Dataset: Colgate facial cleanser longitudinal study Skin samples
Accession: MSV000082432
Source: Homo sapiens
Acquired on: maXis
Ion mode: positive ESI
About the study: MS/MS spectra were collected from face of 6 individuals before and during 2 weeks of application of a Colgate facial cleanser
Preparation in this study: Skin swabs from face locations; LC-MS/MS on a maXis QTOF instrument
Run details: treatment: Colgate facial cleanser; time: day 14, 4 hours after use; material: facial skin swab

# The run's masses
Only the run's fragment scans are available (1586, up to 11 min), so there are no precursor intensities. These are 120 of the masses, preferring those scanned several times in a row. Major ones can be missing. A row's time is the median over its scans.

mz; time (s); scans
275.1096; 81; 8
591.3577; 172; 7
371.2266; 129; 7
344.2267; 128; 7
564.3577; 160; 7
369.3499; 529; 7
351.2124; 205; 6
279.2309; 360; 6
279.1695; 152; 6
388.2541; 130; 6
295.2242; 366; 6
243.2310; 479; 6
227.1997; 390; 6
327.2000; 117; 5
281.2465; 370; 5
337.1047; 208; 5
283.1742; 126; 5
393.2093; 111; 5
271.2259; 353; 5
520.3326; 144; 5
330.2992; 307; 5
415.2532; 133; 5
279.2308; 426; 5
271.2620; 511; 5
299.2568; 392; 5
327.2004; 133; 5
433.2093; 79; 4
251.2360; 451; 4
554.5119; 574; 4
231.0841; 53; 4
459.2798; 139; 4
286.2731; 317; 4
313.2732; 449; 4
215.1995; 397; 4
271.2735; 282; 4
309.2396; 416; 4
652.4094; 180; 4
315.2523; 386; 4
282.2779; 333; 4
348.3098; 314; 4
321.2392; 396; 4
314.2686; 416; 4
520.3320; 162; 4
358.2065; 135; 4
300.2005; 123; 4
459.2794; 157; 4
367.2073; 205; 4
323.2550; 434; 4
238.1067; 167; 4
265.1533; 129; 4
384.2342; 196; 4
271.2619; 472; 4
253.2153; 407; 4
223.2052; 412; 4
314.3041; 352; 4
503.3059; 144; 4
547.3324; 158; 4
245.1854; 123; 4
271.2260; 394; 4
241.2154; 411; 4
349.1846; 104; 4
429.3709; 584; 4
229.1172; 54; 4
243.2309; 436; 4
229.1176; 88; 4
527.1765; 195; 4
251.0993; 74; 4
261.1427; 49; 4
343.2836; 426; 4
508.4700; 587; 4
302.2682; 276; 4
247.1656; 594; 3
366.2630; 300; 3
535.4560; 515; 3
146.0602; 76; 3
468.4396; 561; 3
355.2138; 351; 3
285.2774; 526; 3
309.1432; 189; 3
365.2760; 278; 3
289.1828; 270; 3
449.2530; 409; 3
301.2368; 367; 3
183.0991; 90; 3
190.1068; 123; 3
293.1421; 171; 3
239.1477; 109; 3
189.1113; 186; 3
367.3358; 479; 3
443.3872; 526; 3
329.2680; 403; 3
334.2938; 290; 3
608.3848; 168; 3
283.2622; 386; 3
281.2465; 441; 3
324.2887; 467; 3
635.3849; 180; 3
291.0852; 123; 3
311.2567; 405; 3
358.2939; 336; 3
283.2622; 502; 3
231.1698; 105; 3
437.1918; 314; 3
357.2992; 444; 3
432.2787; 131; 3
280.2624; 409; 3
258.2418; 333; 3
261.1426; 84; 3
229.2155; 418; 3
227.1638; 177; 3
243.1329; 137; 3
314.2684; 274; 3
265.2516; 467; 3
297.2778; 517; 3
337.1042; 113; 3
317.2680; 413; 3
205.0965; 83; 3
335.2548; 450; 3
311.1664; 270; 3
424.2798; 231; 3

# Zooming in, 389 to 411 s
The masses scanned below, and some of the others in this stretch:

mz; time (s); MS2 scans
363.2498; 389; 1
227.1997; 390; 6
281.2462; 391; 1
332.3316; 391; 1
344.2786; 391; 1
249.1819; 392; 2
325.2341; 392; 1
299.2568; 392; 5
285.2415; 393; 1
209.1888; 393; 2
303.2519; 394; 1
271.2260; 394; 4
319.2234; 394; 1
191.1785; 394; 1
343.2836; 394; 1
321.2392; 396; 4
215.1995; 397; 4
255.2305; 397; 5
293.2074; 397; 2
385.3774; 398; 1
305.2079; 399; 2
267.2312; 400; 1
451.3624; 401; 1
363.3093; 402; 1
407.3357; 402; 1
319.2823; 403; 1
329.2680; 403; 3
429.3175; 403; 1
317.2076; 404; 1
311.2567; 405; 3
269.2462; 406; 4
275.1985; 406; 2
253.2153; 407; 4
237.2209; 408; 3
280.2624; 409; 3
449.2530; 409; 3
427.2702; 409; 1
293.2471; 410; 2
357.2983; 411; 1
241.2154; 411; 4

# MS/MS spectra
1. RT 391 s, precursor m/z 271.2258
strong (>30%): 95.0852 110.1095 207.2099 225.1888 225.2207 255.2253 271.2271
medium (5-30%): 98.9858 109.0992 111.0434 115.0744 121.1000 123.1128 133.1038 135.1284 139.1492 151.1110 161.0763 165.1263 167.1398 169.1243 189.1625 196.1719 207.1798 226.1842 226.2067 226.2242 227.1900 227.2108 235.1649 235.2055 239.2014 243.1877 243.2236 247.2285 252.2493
Ion formula C16H31O3+; adduct and structure open.

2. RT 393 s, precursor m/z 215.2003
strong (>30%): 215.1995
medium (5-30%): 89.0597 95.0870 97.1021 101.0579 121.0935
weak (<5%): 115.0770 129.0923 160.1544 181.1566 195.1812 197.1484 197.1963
C13H27O2+; most likely C13H26O2 as [M+H]+. No structure assigned.

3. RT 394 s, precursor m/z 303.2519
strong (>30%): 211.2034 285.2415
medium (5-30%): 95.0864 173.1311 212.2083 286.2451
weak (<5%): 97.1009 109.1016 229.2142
Level 3: C17H34O4 | [M+H]+ | MG 14:0 or isomer. Compound class: monoacylglycerol.
Assigned peaks:
- 95.0864: C7H11+
- 97.1009: C7H13+
- 109.1016: C8H13+
- 211.2034: C14H27O+ (loss of C3H8O3)
- 229.2142: C14H29O2+ (loss of C3H6O2)
- 285.2415: C17H33O3+ (loss of H2O)

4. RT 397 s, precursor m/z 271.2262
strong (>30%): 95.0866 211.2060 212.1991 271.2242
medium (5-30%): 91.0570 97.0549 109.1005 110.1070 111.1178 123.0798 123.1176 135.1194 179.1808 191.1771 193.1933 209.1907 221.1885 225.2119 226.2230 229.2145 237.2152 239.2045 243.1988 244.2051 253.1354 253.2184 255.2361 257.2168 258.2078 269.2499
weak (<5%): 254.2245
C16H31O3+; most likely C16H30O3 as [M+H]+. No structure assigned.

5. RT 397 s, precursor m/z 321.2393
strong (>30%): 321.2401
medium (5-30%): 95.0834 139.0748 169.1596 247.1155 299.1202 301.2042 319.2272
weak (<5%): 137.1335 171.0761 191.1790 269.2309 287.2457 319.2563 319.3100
Tentative composition C20H33O3+. A better scan would help confirm this.

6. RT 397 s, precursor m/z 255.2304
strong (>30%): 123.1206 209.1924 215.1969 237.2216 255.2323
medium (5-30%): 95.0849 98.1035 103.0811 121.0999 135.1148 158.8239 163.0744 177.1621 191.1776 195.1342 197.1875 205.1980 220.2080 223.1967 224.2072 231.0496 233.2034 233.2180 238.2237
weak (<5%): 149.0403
Tentative composition C16H31O2+. Some main peaks are unassigned, so the spectrum may be mixed.

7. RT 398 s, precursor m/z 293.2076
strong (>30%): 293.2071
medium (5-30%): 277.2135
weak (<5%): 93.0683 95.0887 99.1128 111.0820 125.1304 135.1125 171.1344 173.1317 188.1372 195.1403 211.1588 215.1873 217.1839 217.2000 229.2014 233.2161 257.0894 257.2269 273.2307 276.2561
Comes out with scan 4, and together they fit one molecule, C16H30O3, as [M+H]+ there and [M+Na]+ here. So this ion is probably C16H30NaO3+.

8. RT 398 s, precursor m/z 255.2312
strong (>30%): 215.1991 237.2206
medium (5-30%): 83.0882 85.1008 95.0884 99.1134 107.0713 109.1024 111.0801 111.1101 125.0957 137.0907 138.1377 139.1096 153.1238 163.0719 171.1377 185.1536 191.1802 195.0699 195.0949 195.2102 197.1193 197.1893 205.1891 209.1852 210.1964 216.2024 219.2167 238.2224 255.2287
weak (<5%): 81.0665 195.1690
A weak lead: FA 16:1, C16H30O2, [M+H]+. (p = 0.55).
Assigned peaks:
- 85.1008: C6H13+
- 111.0801: C7H11O+
- 125.0957: C8H13O+
- 171.1377: C10H19O2+ (loss of C6H12)
- 185.1536: C11H21O2+ (loss of C5H10)
- 191.1802: C14H23+
- 195.2102: C14H27+ (loss of C2H4O2)
- 197.1893: C13H25O+ (loss of C3H6O)
- 215.1991: C13H27O2+ (loss of C3H4)
- 237.2206: C16H29O+ (loss of H2O)
- 255.2287: C16H31O2+ (precursor)

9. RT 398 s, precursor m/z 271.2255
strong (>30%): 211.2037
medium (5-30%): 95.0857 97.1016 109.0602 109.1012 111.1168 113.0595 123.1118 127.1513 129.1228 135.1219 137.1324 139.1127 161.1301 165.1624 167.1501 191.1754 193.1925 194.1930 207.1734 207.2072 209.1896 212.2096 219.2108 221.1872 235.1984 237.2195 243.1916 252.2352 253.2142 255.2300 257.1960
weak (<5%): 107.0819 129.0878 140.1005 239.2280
Ion formula C16H31O3+; adduct and structure open. (p = 0.98).
Assigned peaks:
- 95.0857: C7H11+
- 97.1016: C7H13+
- 109.1012: C8H13+
- 111.1168: C8H15+
- 113.0595: C6H9O2+
- 137.1324: C10H17+
- 165.1624: C12H21+
- 207.1734: C14H23O+
- 209.1896: C14H25O+ (loss of C2H6O2)
- 211.2037: C14H27O+ (loss of C2H4O2)
- 253.2142: C16H29O2+ (loss of H2O)

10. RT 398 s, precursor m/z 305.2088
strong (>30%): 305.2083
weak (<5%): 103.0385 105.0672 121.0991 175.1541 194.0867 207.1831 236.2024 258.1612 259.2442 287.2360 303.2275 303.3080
Tentative composition C19H29O3+. A better scan would help confirm this.

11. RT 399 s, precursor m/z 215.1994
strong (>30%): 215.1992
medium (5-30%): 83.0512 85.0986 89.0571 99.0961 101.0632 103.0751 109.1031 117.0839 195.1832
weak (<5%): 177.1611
C13H27O2+; most likely C13H26O2 as [M+H]+. No structure assigned.

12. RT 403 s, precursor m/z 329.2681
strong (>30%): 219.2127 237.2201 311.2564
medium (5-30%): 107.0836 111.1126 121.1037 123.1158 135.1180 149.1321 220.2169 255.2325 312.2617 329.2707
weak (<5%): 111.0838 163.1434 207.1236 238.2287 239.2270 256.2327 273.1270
C19H37O4+; most likely C19H36O4 as [M+H]+. No structure assigned. A better scan would help confirm this. (p = 0.82).
Assigned peaks:
- 123.1158: C9H15+
- 149.1321: C11H17+
- 237.2201: C16H29O+ (loss of C3H8O3)
- 255.2325: C16H31O2+ (loss of C3H6O2)
- 311.2564: C19H35O3+ (loss of H2O)
- 329.2707: C19H37O4+ (precursor)

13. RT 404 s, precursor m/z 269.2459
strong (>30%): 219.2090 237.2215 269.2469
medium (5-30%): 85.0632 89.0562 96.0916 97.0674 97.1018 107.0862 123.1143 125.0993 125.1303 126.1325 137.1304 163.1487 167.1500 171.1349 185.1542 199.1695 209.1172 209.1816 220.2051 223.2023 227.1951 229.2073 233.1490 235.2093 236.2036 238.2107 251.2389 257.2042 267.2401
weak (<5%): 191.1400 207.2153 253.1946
Likely the lipid FA 16:1 methyl ester (C17H32O2, [M+H]+).

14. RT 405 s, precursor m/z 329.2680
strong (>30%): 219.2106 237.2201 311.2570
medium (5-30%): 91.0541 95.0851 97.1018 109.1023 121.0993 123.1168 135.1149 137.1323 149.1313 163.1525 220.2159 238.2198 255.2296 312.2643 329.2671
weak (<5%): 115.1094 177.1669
Likely the lipid MG 16:1 (C19H36O4, [M+H]+). (p = 0.77).
Assigned peaks:
- 91.0541: C7H7+
- 95.0851: C7H11+
- 97.1018: C7H13+
- 123.1168: C9H15+
- 137.1323: C10H17+
- 149.1313: C11H17+
- 219.2106: C16H27+
- 237.2201: C16H29O+ (loss of C3H8O3)
- 255.2296: C16H31O2+ (loss of C3H6O2)
- 311.2570: C19H35O3+ (loss of H2O)
- 329.2671: C19H37O4+ (precursor)

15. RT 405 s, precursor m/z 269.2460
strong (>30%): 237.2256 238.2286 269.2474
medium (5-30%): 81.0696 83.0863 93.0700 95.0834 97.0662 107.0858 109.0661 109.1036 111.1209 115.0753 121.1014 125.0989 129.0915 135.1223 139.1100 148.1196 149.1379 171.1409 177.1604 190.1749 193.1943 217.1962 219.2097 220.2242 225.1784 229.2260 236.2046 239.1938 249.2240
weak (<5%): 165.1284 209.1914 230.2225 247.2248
Tentative composition C17H33O2+.

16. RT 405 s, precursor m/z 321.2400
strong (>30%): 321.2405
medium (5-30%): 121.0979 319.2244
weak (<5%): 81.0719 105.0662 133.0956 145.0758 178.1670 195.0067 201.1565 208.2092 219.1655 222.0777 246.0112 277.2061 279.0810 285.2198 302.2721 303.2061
Tentative composition C20H33O3+. A better scan would help confirm this.

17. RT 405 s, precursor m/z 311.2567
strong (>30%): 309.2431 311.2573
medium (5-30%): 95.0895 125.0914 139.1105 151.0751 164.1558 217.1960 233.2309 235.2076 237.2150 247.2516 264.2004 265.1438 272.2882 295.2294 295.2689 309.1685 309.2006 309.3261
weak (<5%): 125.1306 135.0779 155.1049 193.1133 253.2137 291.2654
C19H35O3+; most likely C19H34O3 as [M+H]+. No structure assigned.

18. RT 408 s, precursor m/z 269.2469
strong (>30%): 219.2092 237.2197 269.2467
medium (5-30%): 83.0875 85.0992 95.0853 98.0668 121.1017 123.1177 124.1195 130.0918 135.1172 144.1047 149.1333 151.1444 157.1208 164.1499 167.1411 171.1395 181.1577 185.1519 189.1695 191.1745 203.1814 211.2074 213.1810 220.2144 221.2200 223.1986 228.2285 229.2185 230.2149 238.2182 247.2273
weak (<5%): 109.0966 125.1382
C17H33O2+; most likely C17H32O2 as [M+H]+. No structure assigned. (p = 0.84). Class: Fatty Acyls.
Assigned peaks:
- 95.0853: C7H11+
- 121.1017: C9H13+
- 123.1177: C9H15+
- 135.1172: C10H15+
- 157.1208: C9H17O2+
- 167.1411: C11H19O+
- 181.1577: C12H21O+ (loss of C5H12O)
- 185.1519: C11H21O2+ (loss of C6H12)
- 219.2092: C16H27+
- 237.2197: C16H29O+ (loss of CH4O)
- 269.2467: C17H33O2+ (precursor)

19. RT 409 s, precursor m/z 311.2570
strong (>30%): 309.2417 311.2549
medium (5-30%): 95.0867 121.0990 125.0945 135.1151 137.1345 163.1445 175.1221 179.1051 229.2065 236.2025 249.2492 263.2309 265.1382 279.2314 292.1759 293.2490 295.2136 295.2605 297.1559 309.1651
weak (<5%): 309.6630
C19H35O3+; most likely C19H34O3 as [M+H]+. No structure assigned.

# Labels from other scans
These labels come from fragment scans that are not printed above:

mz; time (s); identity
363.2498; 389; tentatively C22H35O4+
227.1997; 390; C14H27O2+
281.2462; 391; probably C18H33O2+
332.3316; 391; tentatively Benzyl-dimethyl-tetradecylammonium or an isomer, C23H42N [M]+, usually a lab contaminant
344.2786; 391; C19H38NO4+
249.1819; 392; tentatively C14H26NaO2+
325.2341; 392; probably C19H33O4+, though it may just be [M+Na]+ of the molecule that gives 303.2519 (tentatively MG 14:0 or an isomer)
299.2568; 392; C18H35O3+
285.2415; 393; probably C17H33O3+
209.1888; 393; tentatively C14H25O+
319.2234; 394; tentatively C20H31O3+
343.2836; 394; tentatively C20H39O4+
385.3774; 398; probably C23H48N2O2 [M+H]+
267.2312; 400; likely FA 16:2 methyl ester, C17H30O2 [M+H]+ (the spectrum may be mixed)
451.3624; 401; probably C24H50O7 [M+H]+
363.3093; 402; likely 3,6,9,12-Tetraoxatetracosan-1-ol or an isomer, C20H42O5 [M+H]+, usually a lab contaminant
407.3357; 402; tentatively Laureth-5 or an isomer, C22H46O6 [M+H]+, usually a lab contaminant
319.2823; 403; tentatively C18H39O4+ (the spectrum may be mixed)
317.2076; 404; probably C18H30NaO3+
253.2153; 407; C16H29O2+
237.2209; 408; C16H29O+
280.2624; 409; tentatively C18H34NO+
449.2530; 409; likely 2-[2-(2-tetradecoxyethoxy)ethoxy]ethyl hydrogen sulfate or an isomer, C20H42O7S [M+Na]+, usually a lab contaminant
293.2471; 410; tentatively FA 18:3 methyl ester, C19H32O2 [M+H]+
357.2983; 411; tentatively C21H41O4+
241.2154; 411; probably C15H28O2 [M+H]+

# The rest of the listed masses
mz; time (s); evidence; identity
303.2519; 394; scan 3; tentatively MG 14:0 or an isomer, C17H34O4 [M+H]+
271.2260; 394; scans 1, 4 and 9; probably C16H30O3 [M+H]+
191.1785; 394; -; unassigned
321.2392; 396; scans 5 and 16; tentatively C20H33O3+
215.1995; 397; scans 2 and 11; probably C13H26O2 [M+H]+
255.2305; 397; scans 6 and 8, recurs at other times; tentatively FA 16:1, C16H30O2 [M+H]+ (perhaps background, or a peak's tail)
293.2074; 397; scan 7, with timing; probably [M+Na]+ of the molecule that gives 271.2260 (C16H30O3)
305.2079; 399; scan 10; tentatively C19H29O3+
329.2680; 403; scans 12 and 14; likely MG 16:1, C19H36O4 [M+H]+
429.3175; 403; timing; probably [M+Na]+ of the molecule that gives 407.3357 (tentatively Laureth-5 or an isomer), usually a lab contaminant
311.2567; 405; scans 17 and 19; probably C19H34O3 [M+H]+
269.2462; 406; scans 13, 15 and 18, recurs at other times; likely FA 16:1 methyl ester, C17H32O2 [M+H]+ (perhaps background, or a peak's tail)
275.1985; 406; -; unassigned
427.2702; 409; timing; probably [M+H]+ of the molecule that gives 449.2530 (C20H42O7S), usually a lab contaminant

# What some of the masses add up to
- At 394 s, 2 masses probably come from one molecule, C16H30O3: 271.2260 [M+H]+ and 293.2074 [M+Na]+.
- At 402 s, 2 masses probably come from one molecule, tentatively Laureth-5 or an isomer (C22H46O6), usually a lab contaminant: 407.3357 [M+H]+ and 429.3175 [M+Na]+.
- At 409 s, 2 masses probably come from one molecule, likely 2-[2-(2-tetradecoxyethoxy)ethoxy]ethyl hydrogen sulfate or an isomer (C20H42O7S), usually a lab contaminant: 449.2530 [M+Na]+ and 427.2702 [M+H]+.